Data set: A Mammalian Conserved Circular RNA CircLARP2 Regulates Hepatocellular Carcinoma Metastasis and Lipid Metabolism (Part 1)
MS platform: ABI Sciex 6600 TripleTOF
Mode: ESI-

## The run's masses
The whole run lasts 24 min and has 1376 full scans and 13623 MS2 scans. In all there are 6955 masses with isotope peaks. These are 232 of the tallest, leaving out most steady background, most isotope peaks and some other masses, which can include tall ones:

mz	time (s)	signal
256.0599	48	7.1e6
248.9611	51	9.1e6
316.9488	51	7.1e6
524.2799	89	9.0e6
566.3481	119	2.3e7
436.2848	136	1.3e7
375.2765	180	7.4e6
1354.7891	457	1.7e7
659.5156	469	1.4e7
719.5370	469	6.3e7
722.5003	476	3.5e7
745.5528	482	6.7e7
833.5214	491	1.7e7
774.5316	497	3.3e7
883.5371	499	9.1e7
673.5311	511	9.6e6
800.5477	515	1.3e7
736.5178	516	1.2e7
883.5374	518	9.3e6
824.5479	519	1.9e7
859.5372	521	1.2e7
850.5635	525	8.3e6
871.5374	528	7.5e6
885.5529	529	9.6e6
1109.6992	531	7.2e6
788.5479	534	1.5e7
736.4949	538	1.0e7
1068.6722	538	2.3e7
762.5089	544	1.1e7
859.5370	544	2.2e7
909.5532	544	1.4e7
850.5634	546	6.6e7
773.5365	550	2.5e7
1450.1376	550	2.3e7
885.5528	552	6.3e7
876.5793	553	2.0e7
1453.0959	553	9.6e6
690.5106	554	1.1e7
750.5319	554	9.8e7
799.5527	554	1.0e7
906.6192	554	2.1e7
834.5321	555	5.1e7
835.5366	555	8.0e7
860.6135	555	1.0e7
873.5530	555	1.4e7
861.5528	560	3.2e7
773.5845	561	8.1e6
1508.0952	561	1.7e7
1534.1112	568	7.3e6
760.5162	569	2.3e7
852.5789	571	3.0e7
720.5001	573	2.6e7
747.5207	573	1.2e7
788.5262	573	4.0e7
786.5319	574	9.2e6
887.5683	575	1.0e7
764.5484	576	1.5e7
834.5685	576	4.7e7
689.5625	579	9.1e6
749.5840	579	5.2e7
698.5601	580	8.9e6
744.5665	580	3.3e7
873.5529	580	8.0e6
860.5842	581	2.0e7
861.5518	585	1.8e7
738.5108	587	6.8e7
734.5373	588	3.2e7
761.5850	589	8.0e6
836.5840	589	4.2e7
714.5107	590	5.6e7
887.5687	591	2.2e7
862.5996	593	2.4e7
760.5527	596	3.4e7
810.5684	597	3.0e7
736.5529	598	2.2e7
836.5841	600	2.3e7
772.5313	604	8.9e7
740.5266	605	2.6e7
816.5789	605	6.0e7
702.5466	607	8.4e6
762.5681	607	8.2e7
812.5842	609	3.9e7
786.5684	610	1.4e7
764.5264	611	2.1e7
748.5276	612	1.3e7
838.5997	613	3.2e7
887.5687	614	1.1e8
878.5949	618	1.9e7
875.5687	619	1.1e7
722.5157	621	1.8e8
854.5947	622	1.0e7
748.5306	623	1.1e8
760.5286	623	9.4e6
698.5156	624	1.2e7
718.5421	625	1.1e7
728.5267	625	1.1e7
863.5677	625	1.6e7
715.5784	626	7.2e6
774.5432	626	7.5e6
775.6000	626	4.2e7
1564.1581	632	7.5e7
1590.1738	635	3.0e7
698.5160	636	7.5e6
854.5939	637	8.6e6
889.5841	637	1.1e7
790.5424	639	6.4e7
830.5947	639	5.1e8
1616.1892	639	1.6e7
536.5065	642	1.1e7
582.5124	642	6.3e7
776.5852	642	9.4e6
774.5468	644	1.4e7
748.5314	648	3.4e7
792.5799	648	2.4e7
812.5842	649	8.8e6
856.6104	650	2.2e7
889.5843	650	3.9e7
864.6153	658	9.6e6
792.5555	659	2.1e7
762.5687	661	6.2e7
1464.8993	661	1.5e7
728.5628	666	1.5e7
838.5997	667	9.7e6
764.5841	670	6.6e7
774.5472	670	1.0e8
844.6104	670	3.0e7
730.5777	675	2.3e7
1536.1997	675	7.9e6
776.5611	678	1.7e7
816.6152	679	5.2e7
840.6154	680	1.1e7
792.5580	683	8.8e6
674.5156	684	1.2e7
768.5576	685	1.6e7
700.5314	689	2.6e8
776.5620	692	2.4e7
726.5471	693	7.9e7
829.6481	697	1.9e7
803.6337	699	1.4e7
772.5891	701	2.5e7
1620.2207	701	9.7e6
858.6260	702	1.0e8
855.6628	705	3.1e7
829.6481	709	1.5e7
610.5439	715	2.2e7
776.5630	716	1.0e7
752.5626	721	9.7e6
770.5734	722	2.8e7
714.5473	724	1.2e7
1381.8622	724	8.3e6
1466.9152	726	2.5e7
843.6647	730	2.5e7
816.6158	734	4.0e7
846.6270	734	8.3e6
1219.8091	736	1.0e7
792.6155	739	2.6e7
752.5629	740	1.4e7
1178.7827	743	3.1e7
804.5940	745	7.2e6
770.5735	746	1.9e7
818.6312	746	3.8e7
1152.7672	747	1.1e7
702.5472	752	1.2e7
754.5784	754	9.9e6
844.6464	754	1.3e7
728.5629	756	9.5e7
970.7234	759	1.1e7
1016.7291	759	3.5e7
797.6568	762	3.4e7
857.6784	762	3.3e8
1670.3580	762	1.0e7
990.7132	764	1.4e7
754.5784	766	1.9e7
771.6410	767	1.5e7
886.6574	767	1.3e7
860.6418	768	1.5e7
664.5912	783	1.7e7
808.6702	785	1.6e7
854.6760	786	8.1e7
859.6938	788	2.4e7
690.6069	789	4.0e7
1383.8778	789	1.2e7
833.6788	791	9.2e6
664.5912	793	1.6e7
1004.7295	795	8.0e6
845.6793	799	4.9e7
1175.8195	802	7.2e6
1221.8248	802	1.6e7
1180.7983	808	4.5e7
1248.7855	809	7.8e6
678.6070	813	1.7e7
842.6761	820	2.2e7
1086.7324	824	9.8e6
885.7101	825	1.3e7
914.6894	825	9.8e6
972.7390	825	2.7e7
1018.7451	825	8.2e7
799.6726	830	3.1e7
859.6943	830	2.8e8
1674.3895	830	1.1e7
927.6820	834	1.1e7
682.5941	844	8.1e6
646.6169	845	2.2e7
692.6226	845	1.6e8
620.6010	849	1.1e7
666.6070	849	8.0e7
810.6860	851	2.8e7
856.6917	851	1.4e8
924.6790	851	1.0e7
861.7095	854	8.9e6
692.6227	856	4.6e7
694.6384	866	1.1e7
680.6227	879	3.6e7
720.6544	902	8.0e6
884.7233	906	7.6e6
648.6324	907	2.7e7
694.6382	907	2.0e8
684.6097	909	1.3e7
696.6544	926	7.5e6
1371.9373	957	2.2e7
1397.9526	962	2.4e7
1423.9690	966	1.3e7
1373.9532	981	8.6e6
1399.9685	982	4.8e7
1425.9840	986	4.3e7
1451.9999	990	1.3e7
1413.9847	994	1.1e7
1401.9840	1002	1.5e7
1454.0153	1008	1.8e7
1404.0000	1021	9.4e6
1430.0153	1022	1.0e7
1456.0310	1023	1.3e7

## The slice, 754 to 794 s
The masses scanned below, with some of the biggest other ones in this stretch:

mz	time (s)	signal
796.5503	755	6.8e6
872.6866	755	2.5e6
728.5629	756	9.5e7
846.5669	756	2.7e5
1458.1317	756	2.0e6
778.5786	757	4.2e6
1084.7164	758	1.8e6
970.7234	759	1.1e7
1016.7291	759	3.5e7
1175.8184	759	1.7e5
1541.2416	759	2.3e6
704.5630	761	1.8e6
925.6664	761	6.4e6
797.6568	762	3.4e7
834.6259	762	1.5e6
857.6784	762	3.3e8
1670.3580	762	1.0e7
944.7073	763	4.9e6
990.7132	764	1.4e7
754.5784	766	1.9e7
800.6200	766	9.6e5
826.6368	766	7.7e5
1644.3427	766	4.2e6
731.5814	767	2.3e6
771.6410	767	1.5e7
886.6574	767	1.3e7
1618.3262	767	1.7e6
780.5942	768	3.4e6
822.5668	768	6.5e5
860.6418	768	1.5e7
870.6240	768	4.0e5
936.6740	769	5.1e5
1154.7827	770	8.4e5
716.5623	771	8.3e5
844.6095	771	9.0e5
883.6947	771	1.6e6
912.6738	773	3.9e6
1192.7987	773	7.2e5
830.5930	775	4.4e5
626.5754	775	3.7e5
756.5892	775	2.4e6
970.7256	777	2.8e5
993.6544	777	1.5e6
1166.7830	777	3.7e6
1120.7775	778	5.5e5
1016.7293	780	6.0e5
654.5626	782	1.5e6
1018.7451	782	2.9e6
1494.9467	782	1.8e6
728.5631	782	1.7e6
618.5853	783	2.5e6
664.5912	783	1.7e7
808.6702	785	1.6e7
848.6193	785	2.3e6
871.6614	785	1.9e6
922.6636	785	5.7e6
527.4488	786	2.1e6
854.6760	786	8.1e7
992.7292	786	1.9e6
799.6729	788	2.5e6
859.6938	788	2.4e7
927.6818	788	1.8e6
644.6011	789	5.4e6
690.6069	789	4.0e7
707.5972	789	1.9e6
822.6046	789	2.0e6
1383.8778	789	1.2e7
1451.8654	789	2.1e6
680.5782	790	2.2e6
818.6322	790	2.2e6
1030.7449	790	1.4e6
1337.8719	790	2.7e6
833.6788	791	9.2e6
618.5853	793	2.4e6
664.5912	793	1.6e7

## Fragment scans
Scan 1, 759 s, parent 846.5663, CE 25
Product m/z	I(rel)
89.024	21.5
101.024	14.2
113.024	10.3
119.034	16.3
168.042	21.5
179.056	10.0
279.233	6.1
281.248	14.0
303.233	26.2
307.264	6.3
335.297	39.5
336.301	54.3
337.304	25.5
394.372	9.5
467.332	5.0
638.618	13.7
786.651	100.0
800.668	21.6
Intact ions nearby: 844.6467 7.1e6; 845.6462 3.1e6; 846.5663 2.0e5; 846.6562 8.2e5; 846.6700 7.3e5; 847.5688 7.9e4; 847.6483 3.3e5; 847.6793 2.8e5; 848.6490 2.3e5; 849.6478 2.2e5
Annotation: Ion formula probably C46H82NNaO9P-. This ion alone may not settle the call. The spectrum may be mixed.

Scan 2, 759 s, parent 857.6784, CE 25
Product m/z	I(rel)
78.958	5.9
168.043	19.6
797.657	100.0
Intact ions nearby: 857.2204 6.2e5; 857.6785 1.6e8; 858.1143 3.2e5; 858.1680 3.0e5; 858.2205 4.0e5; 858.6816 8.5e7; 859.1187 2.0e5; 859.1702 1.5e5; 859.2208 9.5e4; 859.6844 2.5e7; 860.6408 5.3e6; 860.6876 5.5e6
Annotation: [M+HCOO]- of SM 42:2;O2, C47H93N2O6P. Estimated probability 1.00.
Assigned peaks:
m/z 168.043 C4H11NO4P-
m/z 797.657 C46H90N2O6P- (C2H4O2 lost)

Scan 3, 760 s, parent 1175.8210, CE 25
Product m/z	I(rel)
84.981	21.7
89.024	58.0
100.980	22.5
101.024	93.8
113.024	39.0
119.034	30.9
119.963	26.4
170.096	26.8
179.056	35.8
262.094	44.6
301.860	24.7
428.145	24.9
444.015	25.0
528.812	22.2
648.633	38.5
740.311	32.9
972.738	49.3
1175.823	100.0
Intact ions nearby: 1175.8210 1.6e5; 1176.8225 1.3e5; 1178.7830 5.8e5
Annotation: [M-H]- of C62H116N2O18; a weak lead is CCCCCCCCCCCCCC=CC(O)C(COC1OC(CO)C(OC2OC(CO)C(O)C(OC3OC(CO)C(O)C(O)C3NC(C)=O)C2O)C(O)C1O)NC(=O)CCCCCCCCCCCCCCCCCCCCCCC or something close to it. This ion alone may not settle the call. Estimated probability 0.50.
Assigned peaks:
m/z 89.024 C3H5O3-
m/z 101.024 C4H5O3-
m/z 113.024 C5H5O3-
m/z 262.094 C10H16NO7-
m/z 972.738 C54H102NO13-
m/z 1175.823 C62H115N2O18- (precursor)

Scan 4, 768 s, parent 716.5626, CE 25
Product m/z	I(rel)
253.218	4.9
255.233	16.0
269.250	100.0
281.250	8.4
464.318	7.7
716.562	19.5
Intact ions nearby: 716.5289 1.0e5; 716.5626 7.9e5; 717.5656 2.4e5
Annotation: C40H79NO7P-; most likely C40H80NO7P as [M-H]-. No structure assigned. Estimated probability 0.98. Class: Glycerophospholipids.
Assigned peaks:
m/z 253.218 C16H29O2-
m/z 255.233 C16H31O2-
m/z 269.250 C17H33O2-
m/z 281.250 C18H33O2-
m/z 716.562 C40H79NO7P- (precursor)

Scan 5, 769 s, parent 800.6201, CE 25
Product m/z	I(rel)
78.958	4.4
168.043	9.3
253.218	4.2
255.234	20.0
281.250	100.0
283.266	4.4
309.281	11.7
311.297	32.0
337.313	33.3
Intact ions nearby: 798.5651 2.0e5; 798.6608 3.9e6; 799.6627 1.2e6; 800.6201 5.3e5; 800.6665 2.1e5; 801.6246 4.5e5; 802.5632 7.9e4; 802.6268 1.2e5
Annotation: C45H87NO8P-; most likely C45H88NO8P as [M-H]-. No structure assigned. Estimated probability 1.00. Class: Glycerophospholipids.
Assigned peaks:
m/z 168.043 C4H11NO4P-
m/z 253.218 C16H29O2-
m/z 255.234 C16H31O2-
m/z 281.250 C18H33O2-
m/z 309.281 C20H37O2-
m/z 311.297 C20H39O2-
m/z 337.313 C22H41O2-

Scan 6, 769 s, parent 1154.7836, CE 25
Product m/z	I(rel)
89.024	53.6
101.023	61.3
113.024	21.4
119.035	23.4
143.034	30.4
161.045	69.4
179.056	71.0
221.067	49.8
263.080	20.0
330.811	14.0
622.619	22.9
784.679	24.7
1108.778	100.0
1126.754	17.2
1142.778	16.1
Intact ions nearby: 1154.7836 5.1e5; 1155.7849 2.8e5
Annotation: Composition C59H112NO20-; not identified further. Estimated probability 0.98. Class: Sphingolipids.
Assigned peaks:
m/z 89.024 C3H5O3-
m/z 113.024 C5H5O3-
m/z 119.035 C4H7O4-
m/z 179.056 C6H11O6-
m/z 221.067 C8H13O7-
m/z 263.080 C13H13NO5-•
m/z 1108.778 C58H110NO18- (CH2O2 lost)

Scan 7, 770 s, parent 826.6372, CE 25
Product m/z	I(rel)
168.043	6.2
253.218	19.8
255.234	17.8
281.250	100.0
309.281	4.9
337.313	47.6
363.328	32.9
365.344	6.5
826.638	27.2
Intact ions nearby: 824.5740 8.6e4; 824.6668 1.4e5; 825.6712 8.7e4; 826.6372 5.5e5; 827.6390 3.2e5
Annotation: Composition C47H89NO8P-; not identified further. Estimated probability 1.00. Class: Glycerophospholipids.
Assigned peaks:
m/z 168.043 C4H11NO4P-
m/z 253.218 C16H29O2-
m/z 255.234 C16H31O2-
m/z 281.250 C18H33O2-
m/z 309.281 C20H37O2-
m/z 337.313 C22H41O2-
m/z 363.328 C24H43O2-
m/z 365.344 C24H45O2-
m/z 826.638 C47H89NO8P- (precursor)

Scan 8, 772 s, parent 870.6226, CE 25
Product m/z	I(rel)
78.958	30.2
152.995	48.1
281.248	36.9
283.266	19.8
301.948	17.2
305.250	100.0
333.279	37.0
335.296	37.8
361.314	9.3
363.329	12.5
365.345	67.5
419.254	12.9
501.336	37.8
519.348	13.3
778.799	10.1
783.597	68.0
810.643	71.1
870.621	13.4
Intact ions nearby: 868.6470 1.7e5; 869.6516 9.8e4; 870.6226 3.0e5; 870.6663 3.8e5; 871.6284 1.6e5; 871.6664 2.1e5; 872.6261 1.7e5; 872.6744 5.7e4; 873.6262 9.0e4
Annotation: C48H89NO10P-; most likely C48H90NO10P as [M-H]-. No structure assigned. Estimated probability 0.98. Class: Glycerophospholipids.
Assigned peaks:
m/z 152.995 C3H6O5P-
m/z 283.266 C18H35O2-
m/z 305.250 C20H33O2-
m/z 335.296 C22H39O2-
m/z 363.329 C24H43O2-
m/z 501.336 C27H50O6P-
m/z 519.348 C27H52O7P-
m/z 870.621 C48H89NO10P- (precursor)

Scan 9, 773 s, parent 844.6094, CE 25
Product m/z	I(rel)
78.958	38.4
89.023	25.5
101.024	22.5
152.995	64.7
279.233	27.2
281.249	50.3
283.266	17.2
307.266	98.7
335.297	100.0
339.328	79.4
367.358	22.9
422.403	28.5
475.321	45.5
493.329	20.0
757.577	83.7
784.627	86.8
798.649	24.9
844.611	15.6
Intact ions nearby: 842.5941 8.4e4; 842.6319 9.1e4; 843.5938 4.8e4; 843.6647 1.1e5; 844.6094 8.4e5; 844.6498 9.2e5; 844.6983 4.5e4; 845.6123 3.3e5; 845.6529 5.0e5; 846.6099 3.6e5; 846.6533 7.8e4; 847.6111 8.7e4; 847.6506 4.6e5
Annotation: Composition C46H87NO10P-; not identified further. Estimated probability 1.00. Class: Glycerophospholipids.
Assigned peaks:
m/z 101.024 C4H5O3-
m/z 152.995 C3H6O5P-
m/z 279.233 C18H31O2-
m/z 281.249 C18H33O2-
m/z 283.266 C18H35O2-
m/z 307.266 C20H35O2-
m/z 335.297 C22H39O2-
m/z 339.328 C22H43O2-
m/z 475.321 C25H48O6P-
m/z 757.577 C43H82O8P- (C3H5NO2 lost)
m/z 844.611 C46H87NO10P- (precursor)

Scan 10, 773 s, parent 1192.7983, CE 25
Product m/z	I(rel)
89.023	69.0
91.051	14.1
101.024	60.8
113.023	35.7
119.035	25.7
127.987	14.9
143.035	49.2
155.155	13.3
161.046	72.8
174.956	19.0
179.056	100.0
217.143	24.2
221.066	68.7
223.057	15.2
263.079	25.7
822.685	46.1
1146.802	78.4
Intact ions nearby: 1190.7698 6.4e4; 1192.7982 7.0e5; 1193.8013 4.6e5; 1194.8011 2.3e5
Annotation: C62H114NO20-; most likely C61H113NO18 as [M+HCOO]-. No structure assigned. Estimated probability 0.91.
Chance of each structure for C61H113NO18 [M+HCOO]-:
CCCCCCCCCC=CCCC=CC(O)C(COC1OC(CO)C(OC2OC(CO)C(OC3OC(CO)C(O)C(O)C3O)C(O)C2O)C(O)C1O)NC(=O)CCCCCCCCCCCCCCCCCCCCCCCC (0.11)
something else (0.89)
Assigned peaks:
m/z 101.024 C4H5O3-
m/z 119.035 C4H7O4-
m/z 143.035 C6H7O4-
m/z 161.046 C6H9O5-
m/z 179.056 C6H11O6-
m/z 263.079 C10H15O8-
m/z 822.685 C49H92NO8-

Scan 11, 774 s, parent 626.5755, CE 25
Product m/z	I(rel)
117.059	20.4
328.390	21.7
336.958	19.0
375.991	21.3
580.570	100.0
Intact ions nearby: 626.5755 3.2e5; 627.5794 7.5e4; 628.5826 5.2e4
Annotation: Composition C38H76NO5-; not identified further. Estimated probability 0.94. Class: Sphingolipids.
Assigned peaks:
m/z 117.059 C8H7N-•
m/z 580.570 C37H74NO3- (CH2O2 lost)

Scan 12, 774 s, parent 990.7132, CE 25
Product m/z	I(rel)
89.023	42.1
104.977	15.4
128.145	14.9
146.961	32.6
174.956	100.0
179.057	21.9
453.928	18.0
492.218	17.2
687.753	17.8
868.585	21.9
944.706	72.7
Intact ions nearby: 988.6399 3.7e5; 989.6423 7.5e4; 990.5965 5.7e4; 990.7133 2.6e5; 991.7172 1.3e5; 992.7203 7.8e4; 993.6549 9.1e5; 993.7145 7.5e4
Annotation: Composition C53H100NO15-; not identified further. Some main peaks are unassigned, so the spectrum may be mixed.

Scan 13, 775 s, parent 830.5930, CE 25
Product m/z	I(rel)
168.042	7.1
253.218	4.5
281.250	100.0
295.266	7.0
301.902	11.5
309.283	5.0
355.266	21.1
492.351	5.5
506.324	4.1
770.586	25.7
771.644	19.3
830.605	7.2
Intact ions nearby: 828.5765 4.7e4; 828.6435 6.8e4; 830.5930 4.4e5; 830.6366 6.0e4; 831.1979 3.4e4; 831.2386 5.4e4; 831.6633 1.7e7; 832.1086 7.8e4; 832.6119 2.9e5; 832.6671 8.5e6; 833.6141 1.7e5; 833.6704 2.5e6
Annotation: Ion formula probably C45H85NO10P-. Estimated probability 0.57. Class: Glycerophospholipids.
Assigned peaks:
m/z 253.218 C16H29O2-
m/z 281.250 C18H33O2-
m/z 295.266 C19H35O2-
m/z 355.266 C24H35O2-
m/z 770.586 C44H83O8P-•

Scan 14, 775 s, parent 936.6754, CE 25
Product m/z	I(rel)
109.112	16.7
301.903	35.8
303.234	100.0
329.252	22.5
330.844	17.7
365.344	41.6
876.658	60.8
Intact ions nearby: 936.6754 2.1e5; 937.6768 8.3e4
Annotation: Composition C53H95NO10P-; not identified further. This scan alone may not settle the call.

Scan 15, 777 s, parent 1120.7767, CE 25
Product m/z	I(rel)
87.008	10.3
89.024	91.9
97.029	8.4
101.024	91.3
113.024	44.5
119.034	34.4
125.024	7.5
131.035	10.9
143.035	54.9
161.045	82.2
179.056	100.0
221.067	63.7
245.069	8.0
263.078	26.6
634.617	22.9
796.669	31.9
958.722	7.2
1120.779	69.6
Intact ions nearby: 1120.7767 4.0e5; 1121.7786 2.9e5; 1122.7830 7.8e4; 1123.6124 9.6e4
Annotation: [M-H]- of C59H111NO18; a weak lead is CCCCCCCCCCCCCCC=CC(O)C(COC1OC(COC2OC(CO)C(OC3OC(CO)C(O)C(O)C3O)C(O)C2O)C(O)C(O)C1O)NC(=O)CCCCCCCCCCCCCCCCCCCCC or something close to it. Estimated probability 0.53.
Chance of each structure for C59H111NO18 [M-H]-:
CCCCCCCCCCCCCCC=CC(O)C(COC1OC(COC2OC(CO)C(OC3OC(CO)C(O)C(O)C3O)C(O)C2O)C(O)C(O)C1O)NC(=O)CCCCCCCCCCCCCCCCCCCCC (0.10)
CCCCCCCCCCCCCC=CC(O)C(COC1OC(CO)C(OC2OC(CO)C(OC3OC(CO)C(O)C(O)C3O)C(O)C2O)C(O)C1O)NC(=O)CCCCCCCCCCCCCCCCCCCCCC (0.08)
CCCCCCCCCCCCCCCCCCCCCC(=O)NC(COC1OC(COC2OC(COC3OC(CO)C(O)C(O)C3O)C(O)C(O)C2O)C(O)C(O)C1O)C(O)C=CCCCCCCCCCCCC(C)C (0.07)
CCCCCCCCCCCCCC=CC(O)C(COC1OC(COC2OC(COC3OC(CO)C(O)C(O)C3O)C(O)C(O)C2O)C(O)C(O)C1O)NC(=O)CCCCCCCCCCCCCCCCCCCCCC (in silico) (0.04)
something else (0.71)
Assigned peaks:
m/z 97.029 C5H5O2-
m/z 125.024 C6H5O3-
m/z 131.035 C5H7O4-
m/z 143.035 C6H7O4-
m/z 161.045 C6H9O5-
m/z 179.056 C6H11O6-
m/z 221.067 C8H13O7-
m/z 263.078 C10H15O8-
m/z 634.617 C41H80NO3-
m/z 796.669 C47H90NO8-
m/z 958.722 C53H100NO13-
m/z 1120.779 C59H110NO18- (precursor)

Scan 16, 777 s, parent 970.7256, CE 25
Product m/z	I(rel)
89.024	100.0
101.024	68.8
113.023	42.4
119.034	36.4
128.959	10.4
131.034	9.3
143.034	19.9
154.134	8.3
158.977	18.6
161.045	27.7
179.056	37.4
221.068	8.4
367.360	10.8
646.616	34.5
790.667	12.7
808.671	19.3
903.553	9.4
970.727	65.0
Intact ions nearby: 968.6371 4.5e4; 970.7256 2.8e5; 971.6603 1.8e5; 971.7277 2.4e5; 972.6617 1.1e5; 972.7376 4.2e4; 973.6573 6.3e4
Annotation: Composition C54H100NO13-; not identified further.

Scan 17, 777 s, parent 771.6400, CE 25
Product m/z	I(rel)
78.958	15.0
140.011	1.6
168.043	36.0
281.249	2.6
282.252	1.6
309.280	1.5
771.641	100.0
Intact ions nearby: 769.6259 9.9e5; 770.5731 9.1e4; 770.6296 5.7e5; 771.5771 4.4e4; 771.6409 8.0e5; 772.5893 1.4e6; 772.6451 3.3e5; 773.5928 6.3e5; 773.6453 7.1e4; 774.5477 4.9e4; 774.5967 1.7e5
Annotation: C44H88N2O6P-; most likely C44H89N2O6P as [M-H]-. No structure assigned. Estimated probability 0.83.
Assigned peaks:
m/z 168.043 C4H11NO4P-
m/z 281.249 C18H33O2-
m/z 309.280 C20H37O2-
m/z 771.641 C44H88N2O6P- (precursor)

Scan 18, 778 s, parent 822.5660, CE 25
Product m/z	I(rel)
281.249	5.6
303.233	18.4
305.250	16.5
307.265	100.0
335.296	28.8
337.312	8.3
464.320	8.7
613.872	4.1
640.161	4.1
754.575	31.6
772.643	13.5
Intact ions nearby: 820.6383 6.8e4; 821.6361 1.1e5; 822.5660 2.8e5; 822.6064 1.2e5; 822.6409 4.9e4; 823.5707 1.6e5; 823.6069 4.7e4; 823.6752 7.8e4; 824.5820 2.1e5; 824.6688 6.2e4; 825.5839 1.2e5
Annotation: A weak lead: PE O-38:3, C43H82NO7P, [M-H+HCOONa]-. This ion alone may not settle the call. Estimated probability 0.70.
Assigned peaks:
m/z 281.249 C18H33O2-
m/z 303.233 C20H31O2-
m/z 305.250 C20H33O2-
m/z 307.265 C20H35O2-
m/z 335.296 C22H39O2-
m/z 337.312 C22H41O2-

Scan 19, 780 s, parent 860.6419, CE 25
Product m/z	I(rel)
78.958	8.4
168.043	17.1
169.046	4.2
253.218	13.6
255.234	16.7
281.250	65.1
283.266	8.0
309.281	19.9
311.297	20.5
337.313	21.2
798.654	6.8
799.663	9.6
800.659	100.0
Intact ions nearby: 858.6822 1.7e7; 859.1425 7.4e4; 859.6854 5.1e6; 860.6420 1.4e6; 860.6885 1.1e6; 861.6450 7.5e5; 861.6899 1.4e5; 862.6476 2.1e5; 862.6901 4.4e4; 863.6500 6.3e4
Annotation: Composition C47H91NO10P-; not identified further. Estimated probability 0.98. Class: Glycerophospholipids.
Assigned peaks:
m/z 168.043 C4H11NO4P-
m/z 253.218 C16H29O2-
m/z 255.234 C16H31O2-
m/z 281.250 C18H33O2-
m/z 309.281 C20H37O2-
m/z 311.297 C20H39O2-
m/z 337.313 C22H41O2-

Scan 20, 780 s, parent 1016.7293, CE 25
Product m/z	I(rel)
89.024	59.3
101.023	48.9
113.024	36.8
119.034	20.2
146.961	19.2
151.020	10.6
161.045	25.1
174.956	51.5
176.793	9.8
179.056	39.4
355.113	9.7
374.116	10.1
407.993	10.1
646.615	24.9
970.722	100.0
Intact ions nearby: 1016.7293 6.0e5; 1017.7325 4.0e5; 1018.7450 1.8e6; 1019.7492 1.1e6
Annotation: Composition C55H102NO15-; not identified further.

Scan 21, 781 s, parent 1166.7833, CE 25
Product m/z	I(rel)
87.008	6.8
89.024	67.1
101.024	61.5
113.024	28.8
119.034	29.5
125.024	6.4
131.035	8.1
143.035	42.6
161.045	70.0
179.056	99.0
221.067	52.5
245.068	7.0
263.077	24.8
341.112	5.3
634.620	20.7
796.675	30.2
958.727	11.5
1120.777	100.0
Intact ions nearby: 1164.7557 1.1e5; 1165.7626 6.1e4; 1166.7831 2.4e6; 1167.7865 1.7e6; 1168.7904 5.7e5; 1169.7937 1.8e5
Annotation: Elutes with scan 15, and the two masses fit one molecule, C59H111NO18, as [M-H]- there and [M+HCOO]- here. That would make the ion C60H112NO20-.
Assigned peaks:
m/z 87.008 C3H3O3-
m/z 119.034 C4H7O4-
m/z 125.024 C6H5O3-
m/z 131.035 C5H7O4-
m/z 143.035 C6H7O4-
m/z 161.045 C6H9O5-
m/z 179.056 C6H11O6-
m/z 221.067 C8H13O7-
m/z 245.068 C10H13O7-
m/z 263.077 C10H15O8-
m/z 1120.777 C59H110NO18- (CH2O2 lost)

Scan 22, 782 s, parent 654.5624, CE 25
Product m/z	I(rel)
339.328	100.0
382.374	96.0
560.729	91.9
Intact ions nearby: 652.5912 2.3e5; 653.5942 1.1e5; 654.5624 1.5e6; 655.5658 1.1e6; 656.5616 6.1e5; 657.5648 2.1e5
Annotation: Composition C40H77ClNO3-; not identified further. This ion alone may not settle the call.

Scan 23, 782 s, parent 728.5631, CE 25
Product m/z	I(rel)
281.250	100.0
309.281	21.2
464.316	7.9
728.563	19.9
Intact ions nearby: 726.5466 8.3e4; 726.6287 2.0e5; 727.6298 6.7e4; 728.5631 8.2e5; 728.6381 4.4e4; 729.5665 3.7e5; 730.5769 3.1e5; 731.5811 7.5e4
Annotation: Composition C41H79NO7P-; not identified further. Estimated probability 1.00. Class: Glycerophospholipids.
Assigned peaks:
m/z 281.250 C18H33O2-
m/z 309.281 C20H37O2-
m/z 464.316 C23H47NO6P-
m/z 728.563 C41H79NO7P- (precursor)

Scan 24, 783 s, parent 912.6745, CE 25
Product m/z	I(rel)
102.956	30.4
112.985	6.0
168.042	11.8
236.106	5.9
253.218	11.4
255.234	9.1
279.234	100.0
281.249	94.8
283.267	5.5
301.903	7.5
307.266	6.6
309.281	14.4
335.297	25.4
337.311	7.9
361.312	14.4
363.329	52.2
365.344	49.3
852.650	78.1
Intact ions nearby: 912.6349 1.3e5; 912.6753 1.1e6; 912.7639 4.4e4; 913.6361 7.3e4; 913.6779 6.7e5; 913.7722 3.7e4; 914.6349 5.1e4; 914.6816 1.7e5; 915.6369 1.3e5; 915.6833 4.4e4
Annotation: PC 42:3, C50H94NO8P, [M+HCOO]-; phosphatidylcholine by its class-specific fragments.
Assigned peaks:
m/z 236.106 C9H19NO4P-
m/z 253.218 C16H29O2-
m/z 255.234 C16H31O2-
m/z 279.234 C18H31O2-
m/z 281.249 C18H33O2-
m/z 307.266 C20H35O2-
m/z 309.281 C20H37O2-
m/z 335.297 C22H39O2-
m/z 337.311 C22H41O2-
m/z 361.312 C24H41O2-
m/z 363.329 C24H43O2-
m/z 365.344 C24H45O2-
m/z 852.650 C49H91NO8P- (C2H4O2 lost)

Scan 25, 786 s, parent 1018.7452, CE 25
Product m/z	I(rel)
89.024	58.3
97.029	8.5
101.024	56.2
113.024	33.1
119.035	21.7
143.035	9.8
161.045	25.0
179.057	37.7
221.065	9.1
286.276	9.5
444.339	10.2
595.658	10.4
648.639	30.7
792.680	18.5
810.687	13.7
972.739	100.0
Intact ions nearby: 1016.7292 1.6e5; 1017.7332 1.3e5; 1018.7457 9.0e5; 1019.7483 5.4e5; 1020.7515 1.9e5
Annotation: Composition C55H104NO15-; not identified further. Estimated probability 0.99. Class: Sphingolipids.
Assigned peaks:
m/z 97.029 C5H5O2-
m/z 101.024 C4H5O3-
m/z 113.024 C5H5O3-
m/z 119.035 C4H7O4-
m/z 143.035 C6H7O4-
m/z 161.045 C6H9O5-
m/z 179.057 C6H11O6-
m/z 286.276 C17H36NO2-
m/z 810.687 C48H92NO8-
m/z 972.739 C54H102NO13- (CH2O2 lost)

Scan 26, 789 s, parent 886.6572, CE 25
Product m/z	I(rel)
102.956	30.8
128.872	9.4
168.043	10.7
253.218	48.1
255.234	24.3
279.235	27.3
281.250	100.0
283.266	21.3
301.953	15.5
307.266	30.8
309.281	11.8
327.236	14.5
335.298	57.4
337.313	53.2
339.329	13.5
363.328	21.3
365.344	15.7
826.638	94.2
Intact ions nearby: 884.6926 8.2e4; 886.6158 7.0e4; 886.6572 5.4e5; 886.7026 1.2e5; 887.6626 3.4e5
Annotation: Fragments are those of a phosphatidylcholine. Mass fits PC 40:2, C48H92NO8P, as [M+HCOO]-.
Assigned peaks:
m/z 168.043 C4H11NO4P-
m/z 253.218 C16H29O2-
m/z 255.234 C16H31O2-
m/z 279.235 C18H31O2-
m/z 281.250 C18H33O2-
m/z 283.266 C18H35O2-
m/z 307.266 C20H35O2-
m/z 309.281 C20H37O2-
m/z 337.313 C22H41O2-
m/z 339.329 C22H43O2-
m/z 363.328 C24H43O2-
m/z 365.344 C24H45O2-

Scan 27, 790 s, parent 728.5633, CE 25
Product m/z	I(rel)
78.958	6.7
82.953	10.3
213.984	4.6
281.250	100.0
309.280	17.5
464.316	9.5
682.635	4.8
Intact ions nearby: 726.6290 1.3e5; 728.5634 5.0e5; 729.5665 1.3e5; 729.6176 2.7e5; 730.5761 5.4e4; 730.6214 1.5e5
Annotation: C41H79NO7P-; most likely C41H80NO7P as [M-H]-. No structure assigned. Estimated probability 0.96. Class: Glycerophospholipids.
Assigned peaks:
m/z 281.250 C18H33O2-
m/z 464.316 C23H47NO6P-

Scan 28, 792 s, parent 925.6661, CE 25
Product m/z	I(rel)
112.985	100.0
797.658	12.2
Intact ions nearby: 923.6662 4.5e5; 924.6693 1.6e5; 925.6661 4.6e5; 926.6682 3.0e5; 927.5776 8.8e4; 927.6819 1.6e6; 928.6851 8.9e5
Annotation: This mass peaks at the same time as that of scan 2, and together they fit one molecule, C47H93N2O6P, as [M+HCOO]- there and [M+HCOO+HCOONa]- here. Without that clue: A weak lead: SM 42:2;O2, C47H93N2O6P, [M+CF3COO]-. This ion alone may not settle the call. Estimated probability 0.59.

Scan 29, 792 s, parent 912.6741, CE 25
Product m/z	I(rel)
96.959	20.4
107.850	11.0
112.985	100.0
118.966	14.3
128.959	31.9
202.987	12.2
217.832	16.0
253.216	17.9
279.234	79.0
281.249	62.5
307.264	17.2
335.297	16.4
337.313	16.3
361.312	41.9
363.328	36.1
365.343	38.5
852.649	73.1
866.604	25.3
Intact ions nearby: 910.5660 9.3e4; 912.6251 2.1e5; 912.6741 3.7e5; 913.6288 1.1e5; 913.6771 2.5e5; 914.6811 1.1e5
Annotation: [M+HCOO]- of PC 42:3, C50H94NO8P (rule-based lipid annotation). Sum composition; the individual chains are not resolved.
Assigned peaks:
m/z 279.234 C18H31O2-
m/z 281.249 C18H33O2-
m/z 335.297 C22H39O2-
m/z 337.313 C22H41O2-
m/z 361.312 C24H41O2-
m/z 363.328 C24H43O2-
m/z 365.343 C24H45O2-
m/z 852.649 C49H91NO8P- (C2H4O2 lost)

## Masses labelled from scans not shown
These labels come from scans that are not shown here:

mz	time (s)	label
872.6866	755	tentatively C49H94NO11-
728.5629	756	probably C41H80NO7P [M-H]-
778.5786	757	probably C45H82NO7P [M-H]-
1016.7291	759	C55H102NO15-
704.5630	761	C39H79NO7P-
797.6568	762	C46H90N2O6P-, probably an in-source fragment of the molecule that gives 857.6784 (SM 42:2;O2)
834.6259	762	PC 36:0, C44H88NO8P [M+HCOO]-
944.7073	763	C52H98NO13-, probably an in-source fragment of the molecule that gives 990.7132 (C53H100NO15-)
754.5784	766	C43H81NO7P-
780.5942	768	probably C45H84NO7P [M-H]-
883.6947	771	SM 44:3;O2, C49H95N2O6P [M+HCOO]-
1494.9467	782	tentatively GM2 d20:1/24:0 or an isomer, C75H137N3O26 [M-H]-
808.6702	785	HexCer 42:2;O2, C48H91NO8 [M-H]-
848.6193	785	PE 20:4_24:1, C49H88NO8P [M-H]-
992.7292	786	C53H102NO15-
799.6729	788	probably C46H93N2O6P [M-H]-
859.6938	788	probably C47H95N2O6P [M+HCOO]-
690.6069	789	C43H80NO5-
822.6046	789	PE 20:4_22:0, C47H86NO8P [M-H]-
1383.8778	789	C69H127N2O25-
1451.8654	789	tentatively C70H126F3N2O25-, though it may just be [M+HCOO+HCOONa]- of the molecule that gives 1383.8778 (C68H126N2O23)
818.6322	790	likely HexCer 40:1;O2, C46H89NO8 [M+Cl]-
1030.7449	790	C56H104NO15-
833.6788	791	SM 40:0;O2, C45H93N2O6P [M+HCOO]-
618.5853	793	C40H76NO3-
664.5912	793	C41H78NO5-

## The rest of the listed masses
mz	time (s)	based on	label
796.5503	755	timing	probably [M-H+HCOONa]- of the molecule that gives 728.5629 (C41H80NO7P)
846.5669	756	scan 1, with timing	probably [M-H+HCOONa]- of the molecule that gives 778.5786 (C45H82NO7P)
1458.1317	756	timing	probably [2M-H]- of the molecule that gives 728.5629 (C41H80NO7P)
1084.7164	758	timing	probably [M+HCOO+HCOONa]- of the molecule that gives 1016.7291 (C54H101NO13)
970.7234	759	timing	probably [M-H]- of the molecule that gives 1016.7291 (C54H101NO13)
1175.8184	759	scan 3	tentatively CCCCCCCCCCCCCC=CC(O)C(COC1OC(CO)C(OC2OC(CO)C(O)C(OC3OC(CO)C(O)C(O)C3NC(C)=O)C2O)C(O)C1O)NC(=O)CCCCCCCCCCCCCCCCCCCCCCC or an isomer, C62H116N2O18 [M-H]-
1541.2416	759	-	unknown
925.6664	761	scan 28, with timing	tentatively SM 42:2;O2, C47H93N2O6P [M+CF3COO]-, though it may just be [M+HCOO+HCOONa]- of the molecule that gives 857.6784 (SM 42:2;O2)
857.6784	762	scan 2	SM 42:2;O2, C47H93N2O6P [M+HCOO]-
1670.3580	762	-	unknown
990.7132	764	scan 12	probably C53H100NO15- (the spectrum may be mixed)
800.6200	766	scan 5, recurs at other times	probably C45H88NO8P [M-H]- (perhaps background, or a peak's tail)
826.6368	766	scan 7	C47H89NO8P-
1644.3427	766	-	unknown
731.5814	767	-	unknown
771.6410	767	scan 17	probably C44H89N2O6P [M-H]-
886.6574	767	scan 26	PC 40:2, C48H92NO8P [M+HCOO]-
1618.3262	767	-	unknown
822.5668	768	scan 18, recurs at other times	tentatively PE O-38:3, C43H82NO7P [M-H+HCOONa]- (perhaps background, or a peak's tail)
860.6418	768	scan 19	C47H91NO10P-
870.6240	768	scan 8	probably C48H90NO10P [M-H]-
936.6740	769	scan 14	probably C53H95NO10P-
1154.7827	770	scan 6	C59H112NO20-
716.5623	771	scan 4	probably C40H80NO7P [M-H]-
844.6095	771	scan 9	C46H87NO10P-
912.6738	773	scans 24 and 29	PC 42:3, C50H94NO8P [M+HCOO]-
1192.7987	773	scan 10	probably C61H113NO18 [M+HCOO]-
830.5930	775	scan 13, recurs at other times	tentatively C45H85NO10P- (perhaps background, or a peak's tail)
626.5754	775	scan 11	C38H76NO5-
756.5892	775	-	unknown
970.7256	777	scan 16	probably C54H100NO13-
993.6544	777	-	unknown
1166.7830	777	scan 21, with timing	probably [M+HCOO]- of the molecule that gives 1120.7775 (C59H111NO18)
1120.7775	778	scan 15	tentatively CCCCCCCCCCCCCCC=CC(O)C(COC1OC(COC2OC(CO)C(OC3OC(CO)C(O)C(O)C3O)C(O)C2O)C(O)C(O)C1O)NC(=O)CCCCCCCCCCCCCCCCCCCCC or an isomer, C59H111NO18 [M-H]-
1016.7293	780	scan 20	probably C55H102NO15-
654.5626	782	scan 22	probably C40H77ClNO3-, which with 618.5853 and 664.5912 fits [M+Cl]- of C40H77NO3
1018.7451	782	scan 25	C55H104NO15-
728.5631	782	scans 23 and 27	probably C41H80NO7P [M-H]-
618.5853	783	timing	probably [M-H]- of the molecule that gives 654.5626 (C40H77NO3)
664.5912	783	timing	probably [M+HCOO]- of the molecule that gives 654.5626 (C40H77NO3)
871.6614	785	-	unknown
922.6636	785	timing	probably [M+CF3COO]- of the molecule that gives 808.6702 (HexCer 42:2;O2)
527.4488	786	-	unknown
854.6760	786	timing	probably [M+HCOO]- of the molecule that gives 808.6702 (HexCer 42:2;O2)
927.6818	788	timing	probably [M+HCOO+HCOONa]- of the molecule that gives 859.6938 (C47H95N2O6P)
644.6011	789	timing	probably [M-H]- of the molecule that gives 690.6069 (C42H79NO3)
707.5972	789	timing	probably [M+NO3]- of the molecule that gives 690.6069 (C42H79NO3)
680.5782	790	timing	probably [M+Cl]- of the molecule that gives 690.6069 (C42H79NO3)
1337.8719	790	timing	probably [M-H]- of the molecule that gives 1383.8778 (C68H126N2O23)

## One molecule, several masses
- At 756 s, 3 masses probably come from one molecule, C41H80NO7P: 728.5629 [M-H]-, 796.5503 [M-H+HCOONa]- and 1458.1317 [2M-H]-.
- At 757 s, 2 masses probably come from one molecule, C45H82NO7P: 778.5786 [M-H]- and 846.5669 [M-H+HCOONa]-.
- At 759 s, 3 masses probably come from one molecule, C54H101NO13: 1016.7291 [M+HCOO]-, 970.7234 [M-H]- and 1084.7164 [M+HCOO+HCOONa]-.
- At 762 s, 2 masses probably come from one molecule, SM 42:2;O2 (C47H93N2O6P): 857.6784 [M+HCOO]- and 797.6568 fragment.
- At 778 s, 2 masses probably come from one molecule, tentatively CCCCCCCCCCCCCCC=CC(O)C(COC1OC(COC2OC(CO)C(OC3OC(CO)C(O)C(O)C3O)C(O)C2O)C(O)C(O)C1O)NC(=O)CCCCCCCCCCCCCCCCCCCCC or an isomer (C59H111NO18): 1120.7775 [M-H]- and 1166.7830 [M+HCOO]-.
- At 782 s, 3 masses probably come from one molecule, C40H77NO3: 654.5626 [M+Cl]-, 618.5853 [M-H]- and 664.5912 [M+HCOO]-.
- At 785 s, 3 masses probably come from one molecule, HexCer 42:2;O2 (C48H91NO8): 808.6702 [M-H]-, 854.6760 [M+HCOO]- and 922.6636 [M+CF3COO]-.
- At 788 s, 2 masses probably come from one molecule, C47H95N2O6P: 859.6938 [M+HCOO]- and 927.6818 [M+HCOO+HCOONa]-.
- At 789 s, 4 masses probably come from one molecule, C42H79NO3: 690.6069 [M+HCOO]-, 644.6011 [M-H]-, 680.5782 [M+Cl]- and 707.5972 [M+NO3]-.
- At 789 s, 2 masses probably come from one molecule, C68H126N2O23: 1383.8778 [M+HCOO]- and 1337.8719 [M-H]-.